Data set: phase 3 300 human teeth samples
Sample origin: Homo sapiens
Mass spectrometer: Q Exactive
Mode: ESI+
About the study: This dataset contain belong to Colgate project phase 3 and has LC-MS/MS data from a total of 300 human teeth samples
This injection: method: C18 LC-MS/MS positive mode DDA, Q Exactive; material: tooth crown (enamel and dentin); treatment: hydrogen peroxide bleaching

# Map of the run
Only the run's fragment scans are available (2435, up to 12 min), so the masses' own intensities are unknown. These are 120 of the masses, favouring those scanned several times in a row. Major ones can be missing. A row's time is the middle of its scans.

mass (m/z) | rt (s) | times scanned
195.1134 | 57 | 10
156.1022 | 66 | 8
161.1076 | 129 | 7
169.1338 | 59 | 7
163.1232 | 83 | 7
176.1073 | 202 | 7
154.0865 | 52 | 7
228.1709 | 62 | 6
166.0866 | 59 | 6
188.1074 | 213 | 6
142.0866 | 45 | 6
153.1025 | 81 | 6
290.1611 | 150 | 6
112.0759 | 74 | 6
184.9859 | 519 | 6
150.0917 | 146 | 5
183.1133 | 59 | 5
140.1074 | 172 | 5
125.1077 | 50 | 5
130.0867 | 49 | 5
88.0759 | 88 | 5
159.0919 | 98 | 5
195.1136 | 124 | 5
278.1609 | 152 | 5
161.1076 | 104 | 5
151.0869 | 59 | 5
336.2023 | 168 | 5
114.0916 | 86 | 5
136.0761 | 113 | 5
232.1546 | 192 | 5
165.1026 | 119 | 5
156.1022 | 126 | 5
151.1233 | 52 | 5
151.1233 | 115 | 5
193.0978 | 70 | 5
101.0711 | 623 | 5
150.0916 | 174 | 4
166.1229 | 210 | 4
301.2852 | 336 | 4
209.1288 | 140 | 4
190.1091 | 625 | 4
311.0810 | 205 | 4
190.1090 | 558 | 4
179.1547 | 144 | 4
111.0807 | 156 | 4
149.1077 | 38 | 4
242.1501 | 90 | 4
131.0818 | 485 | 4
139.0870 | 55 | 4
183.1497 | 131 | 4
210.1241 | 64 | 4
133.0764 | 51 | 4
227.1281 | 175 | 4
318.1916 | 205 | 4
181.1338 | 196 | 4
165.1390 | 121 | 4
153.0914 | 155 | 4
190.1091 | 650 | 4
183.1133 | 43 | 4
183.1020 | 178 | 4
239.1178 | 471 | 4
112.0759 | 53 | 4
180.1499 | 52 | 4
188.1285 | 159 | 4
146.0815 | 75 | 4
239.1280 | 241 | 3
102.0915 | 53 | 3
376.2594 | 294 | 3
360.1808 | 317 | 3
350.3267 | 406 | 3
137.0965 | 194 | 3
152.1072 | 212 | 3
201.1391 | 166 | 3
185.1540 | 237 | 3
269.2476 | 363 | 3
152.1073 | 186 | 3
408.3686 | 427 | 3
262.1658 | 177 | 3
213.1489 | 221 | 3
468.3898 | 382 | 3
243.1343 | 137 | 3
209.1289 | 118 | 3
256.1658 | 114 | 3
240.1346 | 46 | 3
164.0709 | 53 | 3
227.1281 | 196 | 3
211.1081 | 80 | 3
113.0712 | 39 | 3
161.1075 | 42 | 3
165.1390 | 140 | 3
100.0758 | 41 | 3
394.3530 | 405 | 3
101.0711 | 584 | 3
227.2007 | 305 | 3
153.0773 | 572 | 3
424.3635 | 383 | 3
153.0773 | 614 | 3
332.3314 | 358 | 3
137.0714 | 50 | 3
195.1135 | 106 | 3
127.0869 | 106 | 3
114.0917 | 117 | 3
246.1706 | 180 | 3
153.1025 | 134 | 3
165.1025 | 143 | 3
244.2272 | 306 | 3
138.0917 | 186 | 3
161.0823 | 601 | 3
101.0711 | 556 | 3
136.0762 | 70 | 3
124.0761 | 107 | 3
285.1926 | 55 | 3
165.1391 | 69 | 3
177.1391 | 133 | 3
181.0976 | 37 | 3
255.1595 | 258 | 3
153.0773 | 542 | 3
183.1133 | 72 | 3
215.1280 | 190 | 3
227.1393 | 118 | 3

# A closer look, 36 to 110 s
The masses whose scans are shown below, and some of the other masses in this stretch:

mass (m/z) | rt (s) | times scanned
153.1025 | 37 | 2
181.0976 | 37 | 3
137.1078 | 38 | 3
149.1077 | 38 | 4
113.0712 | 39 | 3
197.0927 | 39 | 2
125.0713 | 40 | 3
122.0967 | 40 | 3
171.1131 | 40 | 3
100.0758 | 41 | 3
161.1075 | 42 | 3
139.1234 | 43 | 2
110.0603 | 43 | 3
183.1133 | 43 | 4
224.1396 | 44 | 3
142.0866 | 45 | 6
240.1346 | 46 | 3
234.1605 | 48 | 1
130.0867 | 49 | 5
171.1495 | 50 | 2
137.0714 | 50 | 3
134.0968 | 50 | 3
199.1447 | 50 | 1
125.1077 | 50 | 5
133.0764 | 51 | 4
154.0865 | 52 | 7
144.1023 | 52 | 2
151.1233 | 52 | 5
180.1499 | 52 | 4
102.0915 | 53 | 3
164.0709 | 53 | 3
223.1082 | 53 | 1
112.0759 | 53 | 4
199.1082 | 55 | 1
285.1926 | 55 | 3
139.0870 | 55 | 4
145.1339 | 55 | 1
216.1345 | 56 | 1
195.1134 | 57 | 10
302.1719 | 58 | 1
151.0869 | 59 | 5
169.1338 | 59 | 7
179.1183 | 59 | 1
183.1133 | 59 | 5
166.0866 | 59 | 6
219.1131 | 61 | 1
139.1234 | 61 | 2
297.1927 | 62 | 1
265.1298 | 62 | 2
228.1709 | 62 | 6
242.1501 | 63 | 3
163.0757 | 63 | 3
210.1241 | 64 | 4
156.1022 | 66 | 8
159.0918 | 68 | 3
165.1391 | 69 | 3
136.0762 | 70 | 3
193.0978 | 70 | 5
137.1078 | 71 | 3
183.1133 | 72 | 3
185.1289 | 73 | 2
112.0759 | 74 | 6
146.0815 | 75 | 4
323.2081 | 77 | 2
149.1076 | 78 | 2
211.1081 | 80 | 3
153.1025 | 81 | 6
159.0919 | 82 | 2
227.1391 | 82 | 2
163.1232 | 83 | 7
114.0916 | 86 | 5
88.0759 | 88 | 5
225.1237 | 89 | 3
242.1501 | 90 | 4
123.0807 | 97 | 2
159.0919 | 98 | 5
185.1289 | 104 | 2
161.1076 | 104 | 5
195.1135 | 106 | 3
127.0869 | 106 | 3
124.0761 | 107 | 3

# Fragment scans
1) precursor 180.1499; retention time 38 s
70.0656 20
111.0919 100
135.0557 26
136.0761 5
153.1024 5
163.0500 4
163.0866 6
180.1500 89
Composition C10H18N3+; not identified further. A better scan would help confirm this. Estimated probability 0.97.
Annotated peaks:
180.1500: C10H18N3+ precursor
111.0919: C6H11N2+ (C4H7N lost)
70.0656: C4H8N+

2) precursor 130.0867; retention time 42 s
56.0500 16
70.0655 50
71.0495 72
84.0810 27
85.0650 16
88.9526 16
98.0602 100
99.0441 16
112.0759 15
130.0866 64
Ion C6H12NO2+, likely [M+H]+ of C6H11NO2; structure open. Estimated probability 0.76.
Annotated peaks:
130.0866: C6H12NO2+ precursor
112.0759: C6H10NO+ (H2O lost)
99.0441: C5H7O2+ (CH5N lost)
98.0602: C5H8NO+ (CH4O lost)
85.0650: C5H9O+ (CH3NO lost)
84.0810: C5H10N+ (CH2O2 lost)
71.0495: C4H7O+ (C2H5NO lost)
70.0655: C4H8N+ (C2H4O2 lost)
56.0500: C3H6N+ (C3H6O2 lost)

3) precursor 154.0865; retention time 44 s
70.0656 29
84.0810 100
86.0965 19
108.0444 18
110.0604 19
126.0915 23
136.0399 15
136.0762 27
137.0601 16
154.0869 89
Composition C8H12NO2+; not identified further. Estimated probability 1.00.
Annotated peaks:
154.0869: C8H12NO2+ precursor
137.0601: C8H9O2+ (NH3 lost)
136.0762: C8H10NO+ (H2O lost)
126.0915: C7H12NO+ (CO lost)
110.0604: C6H8NO+ (C2H4O lost)
108.0444: C6H6NO+ (C2H6O lost)
84.0810: C5H10N+ (C3H2O2 lost)
70.0656: C4H8N+ (C4H4O2 lost)

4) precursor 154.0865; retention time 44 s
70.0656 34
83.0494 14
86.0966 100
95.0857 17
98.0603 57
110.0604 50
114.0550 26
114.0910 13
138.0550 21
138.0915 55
Tentative composition C8H12NO2+. Estimated probability 0.89.
Annotated peaks:
138.0550: C7H8NO2+ (CH4 lost)
114.0550: C5H8NO2+ (C3H4 lost)
110.0604: C6H8NO+ (C2H4O lost)
98.0603: C5H8NO+ (C3H4O lost)
95.0857: C7H11+ (CHNO2 lost)
83.0494: C5H7O+ (C3H5NO lost)
70.0656: C4H8N+ (C4H4O2 lost)

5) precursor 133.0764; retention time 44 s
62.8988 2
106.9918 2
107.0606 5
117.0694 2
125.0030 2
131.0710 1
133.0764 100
Tentative composition C8H9N2+.

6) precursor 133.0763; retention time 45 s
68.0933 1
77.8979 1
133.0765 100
Tentative composition C8H9N2+. A better scan would help confirm this.

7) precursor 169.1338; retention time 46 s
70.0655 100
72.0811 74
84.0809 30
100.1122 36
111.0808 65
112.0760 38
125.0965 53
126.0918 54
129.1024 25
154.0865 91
Ion C9H17N2O+, likely [M+H]+ of C9H16N2O; structure open. Estimated probability 0.85.
Annotated peaks:
129.1024: C6H13N2O+ (C3H4 lost)
126.0918: C7H12NO+ (C2H5N lost)
125.0965: C8H13O+ (CH4N2 lost)
112.0760: C6H10NO+ (C3H7N lost)
111.0808: C7H11O+ (C2H6N2 lost)
100.1122: C6H14N+ (C3H3NO lost)
84.0809: C5H10N+ (C4H7NO lost)
72.0811: C4H10N+ (C5H7NO lost)
70.0655: C4H8N+ (C5H9NO lost)

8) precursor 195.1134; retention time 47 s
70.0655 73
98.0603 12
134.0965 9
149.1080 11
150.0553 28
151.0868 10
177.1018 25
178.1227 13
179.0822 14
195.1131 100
Ion C10H15N2O2+, likely [M+H]+ of C10H14N2O2; structure open. Estimated probability 0.85.
Annotated peaks:
195.1131: C10H15N2O2+ precursor
179.0822: C9H11N2O2+ (CH4 lost)
177.1018: C10H13N2O+ (H2O lost)
151.0868: C8H11N2O+ (C2H4O lost)
150.0553: C8H8NO2+ (C2H7N lost)
149.1080: C9H13N2+ (CH2O2 lost)
134.0965: C9H12N+ (CH3NO2 lost)
98.0603: C5H8NO+ (C5H7NO lost)
70.0655: C4H8N+
Candidates for C10H14N2O2 [M+H]+, with the chance of each:
O=C1C2CCCN2C(=O)C2CCCN12 (50%)
C=CCC1NC(=O)C2CCCN2C1=O (5%)
O=C1NC2(CCC2)C(=O)N2CCCC12 (4%)
not listed (41%)

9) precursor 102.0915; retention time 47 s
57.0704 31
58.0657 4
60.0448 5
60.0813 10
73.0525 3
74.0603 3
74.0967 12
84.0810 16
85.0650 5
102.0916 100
Composition C5H12NO+; not identified further. Estimated probability 1.00.
Annotated peaks:
102.0916: C5H12NO+ precursor
85.0650: C5H9O+ (NH3 lost)
84.0810: C5H10N+ (H2O lost)
74.0967: C4H12N+ (CO lost)
74.0603: C3H8NO+ (C2H4 lost)
60.0813: C3H10N+ (C2H2O lost)
60.0448: C2H6NO+ (C3H6 lost)
58.0657: C3H8N+ (C2H4O lost)
57.0704: C4H9+ (CH3NO lost)

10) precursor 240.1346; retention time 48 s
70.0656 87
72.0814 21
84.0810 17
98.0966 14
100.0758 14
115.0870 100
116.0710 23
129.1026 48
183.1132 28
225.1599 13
Ion C11H18N3O3+, likely [M+H]+ of C11H17N3O3; structure open. A better scan would help confirm this. Estimated probability 0.71.
Annotated peaks:
183.1132: C9H15N2O2+ (C2H3NO lost)
129.1026: C6H13N2O+
116.0710: C5H10NO2+
115.0870: C5H11N2O+
100.0758: C5H10NO+
98.0966: C6H12N+
84.0810: C5H10N+
72.0814: C4H10N+
70.0656: C4H8N+
Candidates for C11H17N3O3 [M+H]+, with the chance of each:
O=C1CCC(C(=O)NCC(=O)N2CCCC2)N1 (19%)
not listed (81%)

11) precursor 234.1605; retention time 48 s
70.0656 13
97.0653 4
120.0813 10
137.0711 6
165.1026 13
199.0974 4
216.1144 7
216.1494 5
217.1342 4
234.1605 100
Ion C13H20N3O+, likely [M+H]+ of C13H19N3O; structure open. Estimated probability 0.82.
Annotated peaks:
234.1605: C13H20N3O+ precursor
217.1342: C13H17N2O+ (NH3 lost)
216.1494: C13H18N3+ (H2O lost)
165.1026: C9H13N2O+ (C4H7N lost)
137.0711: C7H9N2O+ (C6H11N lost)
120.0813: C8H10N+
97.0653: C6H9O+
70.0656: C4H8N+

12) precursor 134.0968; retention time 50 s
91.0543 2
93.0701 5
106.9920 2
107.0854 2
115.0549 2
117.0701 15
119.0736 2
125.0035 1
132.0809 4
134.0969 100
Composition C9H12N+; not identified further. Possibly formed in the source. Estimated probability 1.00.
Annotated peaks:
134.0969: C9H12N+ precursor
117.0701: C9H9+ (NH3 lost)
107.0854: C8H11+ (HCN lost)
93.0701: C7H9+ (C2H3N lost)
91.0543: C7H7+ (C2H5N lost)

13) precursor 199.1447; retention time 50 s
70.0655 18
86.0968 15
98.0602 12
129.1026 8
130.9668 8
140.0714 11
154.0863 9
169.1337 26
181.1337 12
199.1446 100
Tentative composition C10H19N2O2+. Estimated probability 0.88.
Annotated peaks:
199.1446: C10H19N2O2+ precursor
181.1337: C10H17N2O+ (H2O lost)
169.1337: C9H17N2O+ (CH2O lost)
154.0863: C8H12NO2+ (C2H7N lost)
140.0714: C7H10NO2+ (C3H9N lost)
129.1026: C6H13N2O+ (C4H6O lost)
98.0602: C5H8NO+
86.0968: C5H12N+
70.0655: C4H8N+

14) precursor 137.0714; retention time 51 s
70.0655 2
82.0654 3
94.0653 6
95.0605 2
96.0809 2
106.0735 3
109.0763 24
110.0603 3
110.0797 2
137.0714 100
Composition C7H9N2O+; not identified further. Estimated probability 1.00.
Annotated peaks:
137.0714: C7H9N2O+ precursor
110.0603: C6H8NO+ (HCN lost)
109.0763: C6H9N2+ (CO lost)
95.0605: C5H7N2+ (C2H2O lost)
94.0653: C6H8N+ (HNCO lost)
82.0654: C5H8N+ (C2HNO lost)
70.0655: C4H8N+ (C3HNO lost)

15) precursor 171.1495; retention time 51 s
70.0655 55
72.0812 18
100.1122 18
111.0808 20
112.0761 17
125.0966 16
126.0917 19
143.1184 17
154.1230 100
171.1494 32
Ion C9H19N2O+, likely [M+H]+ of C9H18N2O; structure open. Estimated probability 0.96.
Annotated peaks:
171.1494: C9H19N2O+ precursor
154.1230: C9H16NO+ (NH3 lost)
143.1184: C7H15N2O+ (C2H4 lost)
126.0917: C7H12NO+ (C2H7N lost)
125.0966: C8H13O+ (CH6N2 lost)
112.0761: C6H10NO+ (C3H9N lost)
111.0808: C7H11O+ (C2H8N2 lost)
100.1122: C6H14N+ (C3H5NO lost)
72.0812: C4H10N+ (C5H9NO lost)
70.0655: C4H8N+

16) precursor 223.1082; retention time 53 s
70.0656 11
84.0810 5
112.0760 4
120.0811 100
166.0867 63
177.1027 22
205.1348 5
Neutral formula C11H14N2O3 ([M+H]+); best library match Glycyl-L-phenylalanine, SMILES NCC(=O)NC(Cc1ccccc1)C(=O)O. Belongs to Organic acids and derivatives > Carboxylic acids and derivatives.
Annotated peaks:
177.1027: C10H13N2O+ (CH2O2 lost)
166.0867: C9H12NO2+ from *NC(Cc1ccccc1)C(=O)O
120.0811: C8H10N+ phenylalanine immonium

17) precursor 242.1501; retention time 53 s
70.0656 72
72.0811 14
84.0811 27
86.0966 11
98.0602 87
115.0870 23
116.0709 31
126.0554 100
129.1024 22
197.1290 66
Composition C11H20N3O3+; not identified further. Estimated probability 1.00. Class: Carboxylic acids and derivatives.
Annotated peaks:
197.1290: C10H17N2O2+ (CH3NO lost)
129.1024: C6H13N2O+
126.0554: C6H8NO2+
116.0709: C5H10NO2+
115.0870: C5H11N2O+
98.0602: C5H8NO+
86.0966: C5H12N+
84.0811: C5H10N+
72.0811: C4H10N+
70.0656: C4H8N+

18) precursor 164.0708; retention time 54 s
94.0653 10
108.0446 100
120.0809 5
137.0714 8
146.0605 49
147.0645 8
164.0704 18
Ion C9H10NO2+, likely [M+H]+ of C9H9NO2; structure open. Estimated probability 0.96.
Annotated peaks:
164.0704: C9H10NO2+ precursor
146.0605: C9H8NO+ (H2O lost)
120.0809: C8H10N+ (CO2 lost)
108.0446: C6H6NO+ (C3H4O lost)
94.0653: C6H8N+ (C3H2O2 lost)

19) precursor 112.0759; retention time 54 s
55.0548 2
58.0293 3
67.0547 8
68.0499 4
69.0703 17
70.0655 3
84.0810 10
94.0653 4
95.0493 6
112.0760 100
Composition C6H10NO+; not identified further. Possibly formed in the source. Estimated probability 1.00.
Annotated peaks:
112.0760: C6H10NO+ precursor
95.0493: C6H7O+ (NH3 lost)
94.0653: C6H8N+ (H2O lost)
84.0810: C5H10N+ (CO lost)
70.0655: C4H8N+ (C2H2O lost)
69.0703: C5H9+ (HNCO lost)
68.0499: C4H6N+ (C2H4O lost)
67.0547: C5H7+ (CH3NO lost)
58.0293: C2H4NO+ (C4H6 lost)
55.0548: C4H7+ (C2H3NO lost)

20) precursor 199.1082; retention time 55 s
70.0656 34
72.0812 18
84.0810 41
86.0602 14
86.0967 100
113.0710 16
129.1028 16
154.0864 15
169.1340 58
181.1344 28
Composition C9H15N2O3+; not identified further. Estimated probability 1.00.
Annotated peaks:
154.0864: C8H12NO2+ (CH3NO lost)
129.1028: C6H13N2O+ (C3H2O2 lost)
113.0710: C5H9N2O+ (C4H6O2 lost)
86.0967: C5H12N+
86.0602: C4H8NO+
84.0810: C5H10N+
72.0812: C4H10N+
70.0656: C4H8N+

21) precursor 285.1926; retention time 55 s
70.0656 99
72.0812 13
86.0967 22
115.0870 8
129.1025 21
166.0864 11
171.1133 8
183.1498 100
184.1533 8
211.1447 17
[M+H]+ of C13H24N4O3. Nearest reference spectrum Melanostatin, CC(C)CC(NC(=O)C1CCCN1)C(=O)NCC(N)=O; the fit is partial, so an isomer is as likely.
Annotated peaks:
211.1447: C11H19N2O2+ (C2H6N2O lost)
183.1498: C10H19N2O+
171.1133: C8H15N2O2+
86.0967: C5H12N+
70.0656: C4H8N+

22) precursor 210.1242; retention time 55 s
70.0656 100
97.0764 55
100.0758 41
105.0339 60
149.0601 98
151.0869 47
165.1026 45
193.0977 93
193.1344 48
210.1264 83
Composition C10H16N3O2+; not identified further. Estimated probability 0.99.
Annotated peaks:
210.1264: C10H16N3O2+ precursor
193.0977: C10H13N2O2+ (NH3 lost)
165.1026: C9H13N2O+ (CH3NO lost)
151.0869: C8H11N2O+ (C2H5NO lost)
149.0601: C9H9O2+ (CH7N3 lost)
105.0339: C7H5O+
100.0758: C5H10NO+
97.0764: C5H9N2+
70.0656: C4H8N+

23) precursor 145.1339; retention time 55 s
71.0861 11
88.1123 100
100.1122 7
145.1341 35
Ion C7H17N2O+, likely [M+H]+ of C7H16N2O; structure open. Estimated probability 0.99. Class: Carboxylic acids and derivatives.
Annotated peaks:
145.1341: C7H17N2O+ precursor
100.1122: C6H14N+ (CH3NO lost)
88.1123: C5H14N+ (C2H3NO lost)
71.0861: C5H11+ (C2H6N2O lost)

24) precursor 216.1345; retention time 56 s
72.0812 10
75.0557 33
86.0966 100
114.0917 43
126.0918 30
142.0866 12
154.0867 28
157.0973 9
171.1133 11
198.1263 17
Ion C9H18N3O3+, likely [M+H]+ of C9H17N3O3; structure open. Estimated probability 0.75. Class: Carboxylic acids and derivatives.
Annotated peaks:
171.1133: C8H15N2O2+ (CH3NO lost)
157.0973: C7H13N2O2+ (C2H5NO lost)
154.0867: C8H12NO2+ (CH6N2O lost)
142.0866: C7H12NO2+ (C2H6N2O lost)
126.0918: C7H12NO+ (C2H6N2O2 lost)
114.0917: C6H12NO+
86.0966: C5H12N+
75.0557: C2H7N2O+
72.0812: C4H10N+
Candidates for C9H17N3O3 [M+H]+, with the chance of each:
N-(2-amino-2-oxoethyl)-2-formamido-4-methylpentanamide, CC(C)CC(NC=O)C(=O)NCC(N)=O (7%)
CCC(C)C(NC=O)C(=O)NCC(N)=O (in silico) (6%)
not listed (87%)

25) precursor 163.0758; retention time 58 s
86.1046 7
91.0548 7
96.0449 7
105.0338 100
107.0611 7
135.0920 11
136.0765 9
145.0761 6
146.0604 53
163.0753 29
Composition C10H11O2+; not identified further. Possibly formed in the source. Estimated probability 1.00.
Annotated peaks:
163.0753: C10H11O2+ precursor
105.0338: C7H5O+ (C3H6O lost)
91.0548: C7H7+ (C3H4O2 lost)

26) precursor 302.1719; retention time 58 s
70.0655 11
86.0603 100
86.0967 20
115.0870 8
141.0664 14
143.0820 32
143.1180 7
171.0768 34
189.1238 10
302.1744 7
Ion C13H24N3O5+, likely [M+H]+ of C13H23N3O5; structure open. Estimated probability 0.97. Class: Carboxylic acids and derivatives.
Annotated peaks:
302.1744: C13H24N3O5+ precursor
189.1238: C8H17N2O3+
171.0768: C7H11N2O3+
143.1180: C7H15N2O+
143.0820: C6H11N2O2+
141.0664: C6H9N2O2+
115.0870: C5H11N2O+
86.0967: C5H12N+
86.0603: C4H8NO+
70.0655: C4H8N+
Candidates for C13H23N3O5 [M+H]+, with the chance of each:
CC(C)CC(NC(=O)CNC(=O)C1CC(O)CN1)C(=O)O (in silico) (10%)
CCC(C)C(NC(=O)CNC(=O)C1CC(O)CN1)C(=O)O (in silico) (6%)
not listed (84%)

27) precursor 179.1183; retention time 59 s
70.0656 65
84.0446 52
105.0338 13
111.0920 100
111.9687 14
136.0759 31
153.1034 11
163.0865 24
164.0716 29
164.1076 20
Composition C10H15N2O+; not identified further. Estimated probability 0.94.
Annotated peaks:
163.0865: C9H11N2O+ (CH4 lost)
153.1034: C8H13N2O+ (C2H2 lost)
136.0759: C8H10NO+ (C2H5N lost)
111.0920: C6H11N2+ (C4H4O lost)
105.0338: C7H5O+ (C3H10N2 lost)
84.0446: C4H6NO+ (C6H9N lost)
70.0656: C4H8N+

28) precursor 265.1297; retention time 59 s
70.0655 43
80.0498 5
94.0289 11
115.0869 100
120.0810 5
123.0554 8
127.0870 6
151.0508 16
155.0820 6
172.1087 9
Ion C12H17N4O3+, likely [M+H]+ of C12H16N4O3; structure open. Estimated probability 0.97. Class: Carboxylic acids and derivatives.
Annotated peaks:
172.1087: C7H14N3O2+ (C5H3NO lost)
155.0820: C7H11N2O2+
151.0508: C7H7N2O2+
127.0870: C6H11N2O+
123.0554: C6H7N2O+
120.0810: C8H10N+
115.0869: C5H11N2O+
94.0289: C5H4NO+
80.0498: C5H6N+
70.0655: C4H8N+

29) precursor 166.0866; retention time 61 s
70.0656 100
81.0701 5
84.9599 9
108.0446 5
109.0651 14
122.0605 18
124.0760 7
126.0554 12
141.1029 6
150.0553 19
Composition C9H12NO2+; not identified further. Estimated probability 0.99.
Annotated peaks:
150.0553: C8H8NO2+ (CH4 lost)
126.0554: C6H8NO2+ (C3H4 lost)
124.0760: C7H10NO+ (C2H2O lost)
122.0605: C7H8NO+ (C2H4O lost)
109.0651: C7H9O+ (C2H3NO lost)
108.0446: C6H6NO+ (C3H6O lost)
81.0701: C6H9+ (C3H3NO2 lost)
70.0656: C4H8N+ (C5H4O2 lost)

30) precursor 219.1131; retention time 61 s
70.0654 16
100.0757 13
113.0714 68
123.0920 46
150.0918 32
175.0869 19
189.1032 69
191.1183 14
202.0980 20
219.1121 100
Composition C12H15N2O2+; not identified further. Estimated probability 0.97.
Annotated peaks:
219.1121: C12H15N2O2+ precursor
191.1183: C11H15N2O+ (CO lost)
189.1032: C11H13N2O+ (CH2O lost)
175.0869: C10H11N2O+ (C2H4O lost)
150.0918: C9H12NO+ (C3H3NO lost)
123.0920: C7H11N2+ (C5H4O2 lost)
113.0714: C5H9N2O+
100.0757: C5H10NO+
70.0654: C4H8N+

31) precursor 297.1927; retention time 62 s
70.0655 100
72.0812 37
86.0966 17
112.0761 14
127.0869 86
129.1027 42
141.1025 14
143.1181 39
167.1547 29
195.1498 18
Ion C14H25N4O3+, likely [M+H]+ of C14H24N4O3; structure open. Estimated probability 0.96.
Annotated peaks:
195.1498: C11H19N2O+
167.1547: C10H19N2+
143.1181: C7H15N2O+
141.1025: C7H13N2O+
129.1027: C6H13N2O+
127.0869: C6H11N2O+
112.0761: C6H10NO+
86.0966: C5H12N+
72.0812: C4H10N+
70.0655: C4H8N+

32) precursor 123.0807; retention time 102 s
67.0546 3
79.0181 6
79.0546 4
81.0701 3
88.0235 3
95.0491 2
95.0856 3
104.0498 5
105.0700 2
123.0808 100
Ion C8H11O+, likely [M+H]+ of C8H10O; structure open. Estimated probability 0.81.
Annotated peaks:
123.0808: C8H11O+ precursor
105.0700: C8H9+ (H2O lost)
95.0856: C7H11+ (CO lost)
95.0491: C6H7O+ (C2H4 lost)
81.0701: C6H9+ (C2H2O lost)
79.0546: C6H7+ (C2H4O lost)
79.0181: C5H3O+ (C3H8 lost)
67.0546: C5H7+ (C3H4O lost)

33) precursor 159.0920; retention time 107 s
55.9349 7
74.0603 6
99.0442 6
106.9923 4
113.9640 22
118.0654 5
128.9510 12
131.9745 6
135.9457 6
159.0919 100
Composition C10H11N2+; not identified further. A better scan would help confirm this.

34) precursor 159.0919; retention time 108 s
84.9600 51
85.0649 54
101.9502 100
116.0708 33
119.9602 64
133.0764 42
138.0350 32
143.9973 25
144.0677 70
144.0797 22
Tentative composition C10H11N2+. Much of the strong signal is not assigned to this ion.

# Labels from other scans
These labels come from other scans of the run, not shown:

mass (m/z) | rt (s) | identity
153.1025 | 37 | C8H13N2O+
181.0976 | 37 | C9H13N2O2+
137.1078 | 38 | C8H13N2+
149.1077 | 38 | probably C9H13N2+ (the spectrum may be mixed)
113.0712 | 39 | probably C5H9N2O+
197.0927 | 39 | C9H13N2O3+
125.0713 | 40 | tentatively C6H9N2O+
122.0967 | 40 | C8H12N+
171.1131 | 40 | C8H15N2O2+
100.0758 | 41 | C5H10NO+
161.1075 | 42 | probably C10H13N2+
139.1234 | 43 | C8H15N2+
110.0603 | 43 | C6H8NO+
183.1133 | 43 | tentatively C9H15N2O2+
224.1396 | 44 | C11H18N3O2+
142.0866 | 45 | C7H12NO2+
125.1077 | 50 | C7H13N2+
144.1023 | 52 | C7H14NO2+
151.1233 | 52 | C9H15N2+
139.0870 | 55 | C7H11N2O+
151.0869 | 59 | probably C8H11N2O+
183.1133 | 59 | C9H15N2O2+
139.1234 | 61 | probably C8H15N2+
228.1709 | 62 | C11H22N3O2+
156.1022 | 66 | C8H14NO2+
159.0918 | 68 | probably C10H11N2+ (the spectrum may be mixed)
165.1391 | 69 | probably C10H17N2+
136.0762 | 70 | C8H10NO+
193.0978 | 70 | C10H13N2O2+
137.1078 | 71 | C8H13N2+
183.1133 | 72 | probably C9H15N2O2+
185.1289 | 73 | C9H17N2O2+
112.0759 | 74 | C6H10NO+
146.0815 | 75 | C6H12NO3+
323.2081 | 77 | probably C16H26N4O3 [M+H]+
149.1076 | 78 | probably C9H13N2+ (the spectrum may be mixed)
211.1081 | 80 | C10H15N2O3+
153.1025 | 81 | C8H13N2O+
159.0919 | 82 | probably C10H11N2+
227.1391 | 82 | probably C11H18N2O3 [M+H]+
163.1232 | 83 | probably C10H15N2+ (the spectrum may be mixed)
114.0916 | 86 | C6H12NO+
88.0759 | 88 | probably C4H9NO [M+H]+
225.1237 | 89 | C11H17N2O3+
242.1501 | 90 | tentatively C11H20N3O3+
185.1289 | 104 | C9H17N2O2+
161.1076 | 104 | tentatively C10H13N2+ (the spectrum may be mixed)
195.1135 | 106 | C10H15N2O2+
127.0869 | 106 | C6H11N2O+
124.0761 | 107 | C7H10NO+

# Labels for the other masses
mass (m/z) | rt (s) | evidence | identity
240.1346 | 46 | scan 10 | probably C11H17N3O3 [M+H]+
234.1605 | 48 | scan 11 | probably C13H19N3O [M+H]+
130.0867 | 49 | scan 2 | probably C6H11NO2 [M+H]+
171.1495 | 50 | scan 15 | probably C9H18N2O [M+H]+
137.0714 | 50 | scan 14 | C7H9N2O+
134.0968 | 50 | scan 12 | C9H12N+
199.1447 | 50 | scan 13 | tentatively C10H19N2O2+
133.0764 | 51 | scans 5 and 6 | tentatively C8H9N2+
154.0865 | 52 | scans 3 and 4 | C8H12NO2+
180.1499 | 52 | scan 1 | probably C10H18N3+
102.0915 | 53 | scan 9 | C5H12NO+
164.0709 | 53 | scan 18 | probably C9H9NO2 [M+H]+
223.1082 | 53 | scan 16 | putatively Glycyl-L-phenylalanine, C11H14N2O3 [M+H]+
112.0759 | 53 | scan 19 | C6H10NO+
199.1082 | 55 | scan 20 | C9H15N2O3+
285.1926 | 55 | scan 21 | tentatively Melanostatin or an isomer, C13H24N4O3 [M+H]+
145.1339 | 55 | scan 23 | probably C7H16N2O [M+H]+
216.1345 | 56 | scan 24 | probably C9H17N3O3 [M+H]+
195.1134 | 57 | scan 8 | probably C10H14N2O2 [M+H]+
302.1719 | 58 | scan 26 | probably C13H23N3O5 [M+H]+
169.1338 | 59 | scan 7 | probably C9H16N2O [M+H]+
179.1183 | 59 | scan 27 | C10H15N2O+
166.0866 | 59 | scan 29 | C9H12NO2+
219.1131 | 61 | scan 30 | C12H15N2O2+
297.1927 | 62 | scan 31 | probably C14H24N4O3 [M+H]+
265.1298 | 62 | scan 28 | probably C12H16N4O3 [M+H]+
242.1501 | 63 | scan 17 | C11H20N3O3+
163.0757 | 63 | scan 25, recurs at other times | C10H11O2+ (perhaps background, or a peak's tail)
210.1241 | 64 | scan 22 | C10H16N3O2+
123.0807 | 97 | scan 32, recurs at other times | probably C8H10O [M+H]+ (perhaps background, or a peak's tail)
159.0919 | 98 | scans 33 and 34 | probably C10H11N2+